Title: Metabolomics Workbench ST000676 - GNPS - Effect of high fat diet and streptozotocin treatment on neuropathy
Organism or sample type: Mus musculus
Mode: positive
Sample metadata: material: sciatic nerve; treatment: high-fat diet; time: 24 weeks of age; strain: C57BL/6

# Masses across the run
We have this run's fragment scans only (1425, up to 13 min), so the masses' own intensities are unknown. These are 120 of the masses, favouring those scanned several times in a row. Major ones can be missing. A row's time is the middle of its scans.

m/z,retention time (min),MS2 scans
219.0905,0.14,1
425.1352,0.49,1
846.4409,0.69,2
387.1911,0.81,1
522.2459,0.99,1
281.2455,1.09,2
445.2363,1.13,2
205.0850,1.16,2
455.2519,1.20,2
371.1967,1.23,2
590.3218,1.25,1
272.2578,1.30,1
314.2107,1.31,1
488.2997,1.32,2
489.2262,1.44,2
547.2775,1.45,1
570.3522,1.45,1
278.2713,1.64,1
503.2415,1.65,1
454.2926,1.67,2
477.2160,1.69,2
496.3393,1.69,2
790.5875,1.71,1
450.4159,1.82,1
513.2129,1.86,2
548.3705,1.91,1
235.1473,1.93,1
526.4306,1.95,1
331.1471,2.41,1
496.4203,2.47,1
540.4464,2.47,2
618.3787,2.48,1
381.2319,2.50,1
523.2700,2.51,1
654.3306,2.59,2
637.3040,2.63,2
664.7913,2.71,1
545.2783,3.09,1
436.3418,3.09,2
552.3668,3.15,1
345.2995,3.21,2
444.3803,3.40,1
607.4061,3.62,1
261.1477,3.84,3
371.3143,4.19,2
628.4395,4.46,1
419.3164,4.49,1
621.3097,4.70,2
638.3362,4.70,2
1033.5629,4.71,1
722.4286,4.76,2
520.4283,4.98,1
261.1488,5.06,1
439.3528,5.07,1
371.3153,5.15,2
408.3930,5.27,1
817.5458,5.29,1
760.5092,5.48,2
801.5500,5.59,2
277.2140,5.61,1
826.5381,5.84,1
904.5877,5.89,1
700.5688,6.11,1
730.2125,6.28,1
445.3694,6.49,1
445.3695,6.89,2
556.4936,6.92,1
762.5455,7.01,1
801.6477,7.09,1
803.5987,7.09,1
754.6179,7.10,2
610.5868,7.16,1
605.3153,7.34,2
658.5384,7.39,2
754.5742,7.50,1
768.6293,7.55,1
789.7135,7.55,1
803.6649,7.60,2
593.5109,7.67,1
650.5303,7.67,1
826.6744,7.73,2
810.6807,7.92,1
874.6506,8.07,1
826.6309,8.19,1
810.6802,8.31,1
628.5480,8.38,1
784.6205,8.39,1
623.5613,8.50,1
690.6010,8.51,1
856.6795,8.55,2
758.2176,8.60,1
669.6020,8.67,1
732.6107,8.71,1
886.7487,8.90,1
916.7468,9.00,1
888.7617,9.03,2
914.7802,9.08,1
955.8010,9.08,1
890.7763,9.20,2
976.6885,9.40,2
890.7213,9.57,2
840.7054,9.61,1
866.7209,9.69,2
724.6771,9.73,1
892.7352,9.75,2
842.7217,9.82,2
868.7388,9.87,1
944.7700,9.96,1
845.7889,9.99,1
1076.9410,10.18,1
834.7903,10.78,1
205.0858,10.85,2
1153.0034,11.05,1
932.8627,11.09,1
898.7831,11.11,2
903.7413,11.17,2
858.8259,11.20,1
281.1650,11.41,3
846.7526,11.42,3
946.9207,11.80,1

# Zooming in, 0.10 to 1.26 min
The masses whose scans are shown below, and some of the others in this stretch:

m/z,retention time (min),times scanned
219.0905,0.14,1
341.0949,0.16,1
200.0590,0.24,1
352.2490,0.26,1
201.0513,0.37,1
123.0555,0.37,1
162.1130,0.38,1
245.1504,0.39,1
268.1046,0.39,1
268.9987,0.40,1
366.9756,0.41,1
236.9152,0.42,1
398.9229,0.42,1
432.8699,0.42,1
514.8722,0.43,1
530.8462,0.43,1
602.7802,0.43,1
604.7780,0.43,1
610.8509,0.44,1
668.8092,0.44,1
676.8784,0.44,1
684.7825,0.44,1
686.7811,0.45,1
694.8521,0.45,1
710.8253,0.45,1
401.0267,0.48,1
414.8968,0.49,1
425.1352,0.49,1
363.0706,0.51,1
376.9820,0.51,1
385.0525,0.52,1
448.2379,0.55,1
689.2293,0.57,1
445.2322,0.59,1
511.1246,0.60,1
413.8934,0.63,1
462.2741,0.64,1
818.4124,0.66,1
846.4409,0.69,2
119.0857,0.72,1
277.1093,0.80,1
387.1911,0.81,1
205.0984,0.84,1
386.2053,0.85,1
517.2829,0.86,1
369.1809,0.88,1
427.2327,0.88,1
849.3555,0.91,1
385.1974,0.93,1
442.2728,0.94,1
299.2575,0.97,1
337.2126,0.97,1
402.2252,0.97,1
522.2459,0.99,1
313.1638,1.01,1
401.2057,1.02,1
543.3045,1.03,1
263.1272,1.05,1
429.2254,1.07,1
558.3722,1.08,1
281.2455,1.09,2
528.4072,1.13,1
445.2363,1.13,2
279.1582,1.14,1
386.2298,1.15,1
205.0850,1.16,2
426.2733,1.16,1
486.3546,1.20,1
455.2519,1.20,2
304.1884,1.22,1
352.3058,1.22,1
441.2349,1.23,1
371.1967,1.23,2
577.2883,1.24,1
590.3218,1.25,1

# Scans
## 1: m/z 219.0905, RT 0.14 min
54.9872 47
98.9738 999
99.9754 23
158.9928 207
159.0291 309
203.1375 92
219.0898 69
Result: Likely metal adduct ion.

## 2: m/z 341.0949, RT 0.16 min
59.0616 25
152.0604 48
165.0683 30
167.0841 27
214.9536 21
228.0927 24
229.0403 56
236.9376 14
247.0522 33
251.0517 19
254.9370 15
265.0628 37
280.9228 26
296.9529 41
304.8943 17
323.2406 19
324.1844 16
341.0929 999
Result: C19H18O4P+; most likely C19H17O4P as [M+H]+. No structure assigned.

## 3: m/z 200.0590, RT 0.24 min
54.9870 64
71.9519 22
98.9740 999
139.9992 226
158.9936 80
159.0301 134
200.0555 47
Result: Reads as calcium adduct ion (CaC7H14NO3+).

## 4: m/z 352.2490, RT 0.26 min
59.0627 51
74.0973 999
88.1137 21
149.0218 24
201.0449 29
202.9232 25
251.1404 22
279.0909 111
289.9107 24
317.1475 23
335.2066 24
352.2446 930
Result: The ion is C20H34NO4+. This scan alone may not settle the call.
Annotated peaks:
74.0973: C4H12N+
352.2446: C20H34NO4+ (precursor)

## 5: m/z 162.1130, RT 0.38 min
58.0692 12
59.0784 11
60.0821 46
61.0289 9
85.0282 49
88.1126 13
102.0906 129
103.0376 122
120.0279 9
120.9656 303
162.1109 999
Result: The ion is C7H16NO3+.

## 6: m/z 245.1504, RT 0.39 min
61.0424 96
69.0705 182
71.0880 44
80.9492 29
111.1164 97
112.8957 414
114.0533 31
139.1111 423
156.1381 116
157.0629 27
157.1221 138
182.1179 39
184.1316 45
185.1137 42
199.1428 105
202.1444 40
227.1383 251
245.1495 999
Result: C11H21N2O4+; most likely C11H20N2O4 as [M+H]+. No structure assigned.
Annotated peaks:
69.0705: C5H9+
111.1164: C8H15+
139.1111: C9H15O+
156.1381: C9H18NO+ loss of C2H3NO3
157.1221: C9H17O2+ loss of C2H4N2O2
182.1179: C10H16NO2+ loss of CH5NO2
184.1316: C10H18NO2+ loss of CH3NO2
199.1428: C10H19N2O2+ loss of CH2O2
202.1444: C10H20NO3+ loss of HNCO
227.1383: C11H19N2O3+ loss of H2O
245.1495: C11H21N2O4+ (precursor)
Ranked candidates for C11H20N2O4 [M+H]+:
0.39 2-(carbamoylcarbamoyl)-2-ethyl-3-methylhexanoic acid, CCCC(C)C(CC)(C(=O)O)C(=O)NC(N)=O
0.61 none of these

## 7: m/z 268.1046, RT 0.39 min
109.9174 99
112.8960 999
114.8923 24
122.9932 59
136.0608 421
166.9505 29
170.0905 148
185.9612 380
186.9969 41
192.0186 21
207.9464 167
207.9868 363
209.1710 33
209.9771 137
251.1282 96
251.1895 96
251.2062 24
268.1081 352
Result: The ion is C10H14N5O4+. Much of the strong signal is not assigned to this ion.

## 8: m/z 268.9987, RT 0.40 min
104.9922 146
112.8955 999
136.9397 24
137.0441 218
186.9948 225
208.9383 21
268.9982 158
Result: Reads as salt cluster ion (C6H9O6Na4+).

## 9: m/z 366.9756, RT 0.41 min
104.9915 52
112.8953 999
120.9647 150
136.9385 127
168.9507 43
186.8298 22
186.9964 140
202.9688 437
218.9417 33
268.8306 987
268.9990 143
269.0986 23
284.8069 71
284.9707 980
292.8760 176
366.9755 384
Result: Likely inorganic or metal-containing ion.

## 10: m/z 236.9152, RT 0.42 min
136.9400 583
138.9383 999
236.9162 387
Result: Likely inorganic or metal-containing ion. This scan alone may not settle the call.

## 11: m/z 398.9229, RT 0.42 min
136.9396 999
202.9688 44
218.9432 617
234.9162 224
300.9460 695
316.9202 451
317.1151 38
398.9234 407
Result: Likely inorganic or metal-containing ion.

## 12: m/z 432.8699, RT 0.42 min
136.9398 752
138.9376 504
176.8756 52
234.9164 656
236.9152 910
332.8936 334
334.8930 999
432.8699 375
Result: Likely inorganic or metal-containing ion.

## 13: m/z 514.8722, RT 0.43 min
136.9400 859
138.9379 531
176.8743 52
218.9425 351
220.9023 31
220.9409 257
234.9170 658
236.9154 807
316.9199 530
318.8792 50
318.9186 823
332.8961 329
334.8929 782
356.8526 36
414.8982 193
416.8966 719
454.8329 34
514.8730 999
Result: Likely inorganic or metal-containing ion.

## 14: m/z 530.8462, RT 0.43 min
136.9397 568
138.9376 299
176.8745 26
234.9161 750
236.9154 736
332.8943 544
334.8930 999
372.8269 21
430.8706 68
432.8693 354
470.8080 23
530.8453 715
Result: Likely inorganic or metal-containing ion.

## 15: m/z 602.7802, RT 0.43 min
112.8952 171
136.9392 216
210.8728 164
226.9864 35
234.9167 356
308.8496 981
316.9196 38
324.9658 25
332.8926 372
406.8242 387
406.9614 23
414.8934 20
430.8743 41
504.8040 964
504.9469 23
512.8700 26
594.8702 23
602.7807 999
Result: Likely inorganic or metal-containing ion.

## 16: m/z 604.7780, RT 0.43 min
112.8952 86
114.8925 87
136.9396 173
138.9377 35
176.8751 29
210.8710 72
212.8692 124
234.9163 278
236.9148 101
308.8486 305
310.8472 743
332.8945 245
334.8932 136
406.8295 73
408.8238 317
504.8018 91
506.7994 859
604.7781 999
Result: Likely inorganic or metal-containing ion.

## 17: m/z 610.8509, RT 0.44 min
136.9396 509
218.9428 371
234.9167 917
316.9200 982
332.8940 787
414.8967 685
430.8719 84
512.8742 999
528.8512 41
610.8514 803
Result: Likely inorganic or metal-containing ion.

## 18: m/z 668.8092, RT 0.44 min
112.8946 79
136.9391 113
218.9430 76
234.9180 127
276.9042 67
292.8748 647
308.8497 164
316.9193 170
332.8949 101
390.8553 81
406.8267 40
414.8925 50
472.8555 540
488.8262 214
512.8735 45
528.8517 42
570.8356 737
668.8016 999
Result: Likely inorganic or metal-containing ion.

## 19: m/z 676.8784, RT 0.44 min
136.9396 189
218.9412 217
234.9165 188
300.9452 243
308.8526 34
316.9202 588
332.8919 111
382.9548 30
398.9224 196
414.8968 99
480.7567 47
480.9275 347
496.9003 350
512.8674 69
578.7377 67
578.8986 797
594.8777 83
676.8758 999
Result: Likely inorganic or metal-containing ion.

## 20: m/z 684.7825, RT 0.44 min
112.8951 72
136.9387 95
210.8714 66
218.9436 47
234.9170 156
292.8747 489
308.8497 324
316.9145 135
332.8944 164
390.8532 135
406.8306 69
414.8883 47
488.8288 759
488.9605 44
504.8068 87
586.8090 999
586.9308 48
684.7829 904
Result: Likely inorganic or metal-containing ion.

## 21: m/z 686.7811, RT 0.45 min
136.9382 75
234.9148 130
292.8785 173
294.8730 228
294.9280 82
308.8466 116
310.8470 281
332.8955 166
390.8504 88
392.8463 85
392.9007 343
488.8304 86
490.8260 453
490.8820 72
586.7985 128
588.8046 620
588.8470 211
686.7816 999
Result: Likely inorganic or metal-containing ion.

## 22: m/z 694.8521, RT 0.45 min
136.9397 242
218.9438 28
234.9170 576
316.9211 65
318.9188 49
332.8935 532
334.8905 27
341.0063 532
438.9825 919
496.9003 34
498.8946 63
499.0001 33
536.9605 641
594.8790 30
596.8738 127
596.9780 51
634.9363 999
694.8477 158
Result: Likely inorganic or metal-containing ion.

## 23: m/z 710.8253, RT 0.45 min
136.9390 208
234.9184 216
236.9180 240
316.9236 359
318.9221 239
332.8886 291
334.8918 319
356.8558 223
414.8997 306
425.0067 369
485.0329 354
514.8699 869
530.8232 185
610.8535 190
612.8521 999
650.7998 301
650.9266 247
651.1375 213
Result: Reads as salt cluster ion (C9H13O20PNa7K2+).

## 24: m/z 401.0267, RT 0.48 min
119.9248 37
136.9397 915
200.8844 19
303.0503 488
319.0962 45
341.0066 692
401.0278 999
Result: Precursor loses C2H4O2 to 341.0066, H3PO4 to 303.0503. No confident formula. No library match.

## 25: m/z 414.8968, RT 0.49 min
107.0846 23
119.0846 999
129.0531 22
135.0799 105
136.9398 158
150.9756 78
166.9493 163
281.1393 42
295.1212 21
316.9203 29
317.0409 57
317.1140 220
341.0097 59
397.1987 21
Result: Likely inorganic or metal-containing ion. This scan alone may not settle the call.

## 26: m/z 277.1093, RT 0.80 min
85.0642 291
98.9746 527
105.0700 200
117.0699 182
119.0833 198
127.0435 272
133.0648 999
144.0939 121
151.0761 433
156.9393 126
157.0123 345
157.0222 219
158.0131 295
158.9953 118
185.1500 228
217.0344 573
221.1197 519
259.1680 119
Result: By mass alone: 117.0699 C9H9+, 105.0700 C8H9+. No confident formula. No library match.

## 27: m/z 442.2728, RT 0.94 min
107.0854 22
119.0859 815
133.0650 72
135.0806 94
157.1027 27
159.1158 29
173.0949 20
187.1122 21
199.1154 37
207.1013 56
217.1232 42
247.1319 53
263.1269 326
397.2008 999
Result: By mass alone: 135.0806 C9H11O+, 119.0859 C9H11+. Candidate ion formulas, none certain: C22H40N3O4S+ 0.14. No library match.

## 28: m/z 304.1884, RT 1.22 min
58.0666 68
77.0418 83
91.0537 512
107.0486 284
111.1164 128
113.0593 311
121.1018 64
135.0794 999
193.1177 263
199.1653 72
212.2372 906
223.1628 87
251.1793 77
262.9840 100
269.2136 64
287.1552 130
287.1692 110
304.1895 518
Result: Tentative composition C13H26N3O5+. The call may need more than this one scan.
Annotated peaks:
91.0537: C7H7+
107.0486: C7H7O+
111.1164: C8H15+
113.0593: C6H9O2+
121.1018: C9H13+
135.0794: C9H11O+
193.1177: C7H17N2O4+
Ranked candidates for C13H25N3O5 [M+H]+:
0.20 Ile-Ala-Thr, CCC(C)C(N)C(=O)NC(C)C(=O)NC(C(=O)O)C(C)O
0.80 none of these

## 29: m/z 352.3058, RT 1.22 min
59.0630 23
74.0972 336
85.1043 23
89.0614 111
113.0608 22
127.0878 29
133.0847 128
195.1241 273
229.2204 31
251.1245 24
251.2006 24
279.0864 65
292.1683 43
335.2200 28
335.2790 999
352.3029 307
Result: Tentative composition C18H42NO5+. The call may need more than this one scan.
Annotated peaks:
335.2790: C18H39O5+ loss of NH3
352.3029: C18H42NO5+ (precursor)

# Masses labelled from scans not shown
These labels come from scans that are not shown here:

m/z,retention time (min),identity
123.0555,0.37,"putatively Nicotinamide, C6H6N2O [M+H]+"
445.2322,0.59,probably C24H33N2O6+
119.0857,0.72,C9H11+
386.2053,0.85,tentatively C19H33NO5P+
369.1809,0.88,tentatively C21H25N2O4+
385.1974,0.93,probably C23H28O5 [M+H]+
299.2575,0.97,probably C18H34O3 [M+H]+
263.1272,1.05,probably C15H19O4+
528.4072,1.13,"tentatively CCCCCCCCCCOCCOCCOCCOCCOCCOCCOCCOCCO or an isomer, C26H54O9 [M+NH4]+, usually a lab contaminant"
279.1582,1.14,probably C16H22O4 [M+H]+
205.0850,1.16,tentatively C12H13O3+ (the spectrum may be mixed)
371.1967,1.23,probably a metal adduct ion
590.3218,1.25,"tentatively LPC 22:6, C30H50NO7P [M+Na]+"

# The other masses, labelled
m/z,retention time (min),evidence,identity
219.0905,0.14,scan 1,probably a metal adduct ion
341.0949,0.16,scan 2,probably C19H17O4P [M+H]+
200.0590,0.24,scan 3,probably a calcium adduct ion
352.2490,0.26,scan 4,probably C20H34NO4+
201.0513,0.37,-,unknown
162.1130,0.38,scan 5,probably C7H16NO3+
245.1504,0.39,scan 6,probably C11H20N2O4 [M+H]+
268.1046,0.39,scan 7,probably C10H14N5O4+ (the spectrum may be mixed)
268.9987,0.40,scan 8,probably a salt cluster ion
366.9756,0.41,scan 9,probably an inorganic or metal-containing ion
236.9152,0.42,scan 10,probably an inorganic or metal-containing ion
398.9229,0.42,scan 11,probably an inorganic or metal-containing ion
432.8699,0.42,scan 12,probably an inorganic or metal-containing ion
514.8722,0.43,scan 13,probably an inorganic or metal-containing ion
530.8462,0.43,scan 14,probably an inorganic or metal-containing ion
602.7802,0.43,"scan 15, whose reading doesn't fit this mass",unknown
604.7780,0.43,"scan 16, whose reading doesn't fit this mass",unknown
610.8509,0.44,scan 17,probably an inorganic or metal-containing ion
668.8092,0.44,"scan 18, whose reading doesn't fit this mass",unknown
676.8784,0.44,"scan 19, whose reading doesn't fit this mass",unknown
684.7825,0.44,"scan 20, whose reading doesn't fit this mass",unknown
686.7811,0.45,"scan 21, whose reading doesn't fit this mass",unknown
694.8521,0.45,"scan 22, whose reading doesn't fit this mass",unknown
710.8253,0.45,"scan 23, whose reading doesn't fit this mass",unknown
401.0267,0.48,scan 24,unknown
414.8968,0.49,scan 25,probably an inorganic or metal-containing ion
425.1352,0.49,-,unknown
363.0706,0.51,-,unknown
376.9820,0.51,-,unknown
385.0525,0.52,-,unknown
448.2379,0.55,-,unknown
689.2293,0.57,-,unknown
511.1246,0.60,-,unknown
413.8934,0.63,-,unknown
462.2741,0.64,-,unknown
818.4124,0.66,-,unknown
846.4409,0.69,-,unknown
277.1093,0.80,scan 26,unknown
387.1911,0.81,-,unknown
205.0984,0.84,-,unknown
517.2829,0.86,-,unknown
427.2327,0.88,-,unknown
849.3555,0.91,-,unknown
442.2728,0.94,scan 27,unknown
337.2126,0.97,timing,probably [M+K]+ of the molecule that gives 299.2575 (C18H34O3)
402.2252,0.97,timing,probably [M+NH4]+ of the molecule that gives 385.1974 (C23H28O5)
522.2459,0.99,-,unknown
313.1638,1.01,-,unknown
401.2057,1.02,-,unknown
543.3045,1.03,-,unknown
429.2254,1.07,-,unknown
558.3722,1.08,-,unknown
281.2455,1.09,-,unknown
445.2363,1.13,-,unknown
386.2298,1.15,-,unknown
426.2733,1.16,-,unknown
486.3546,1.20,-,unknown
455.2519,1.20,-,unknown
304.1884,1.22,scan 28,tentatively C13H26N3O5+
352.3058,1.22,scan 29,tentatively C18H42NO5+
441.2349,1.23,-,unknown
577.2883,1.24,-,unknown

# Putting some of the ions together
- At 0.93 min, 2 masses probably come from one molecule, C23H28O5: 385.1974 [M+H]+ and 402.2252 [M+NH4]+.
- At 0.97 min, 2 masses probably come from one molecule, C18H34O3: 299.2575 [M+H]+ and 337.2126 [M+K]+.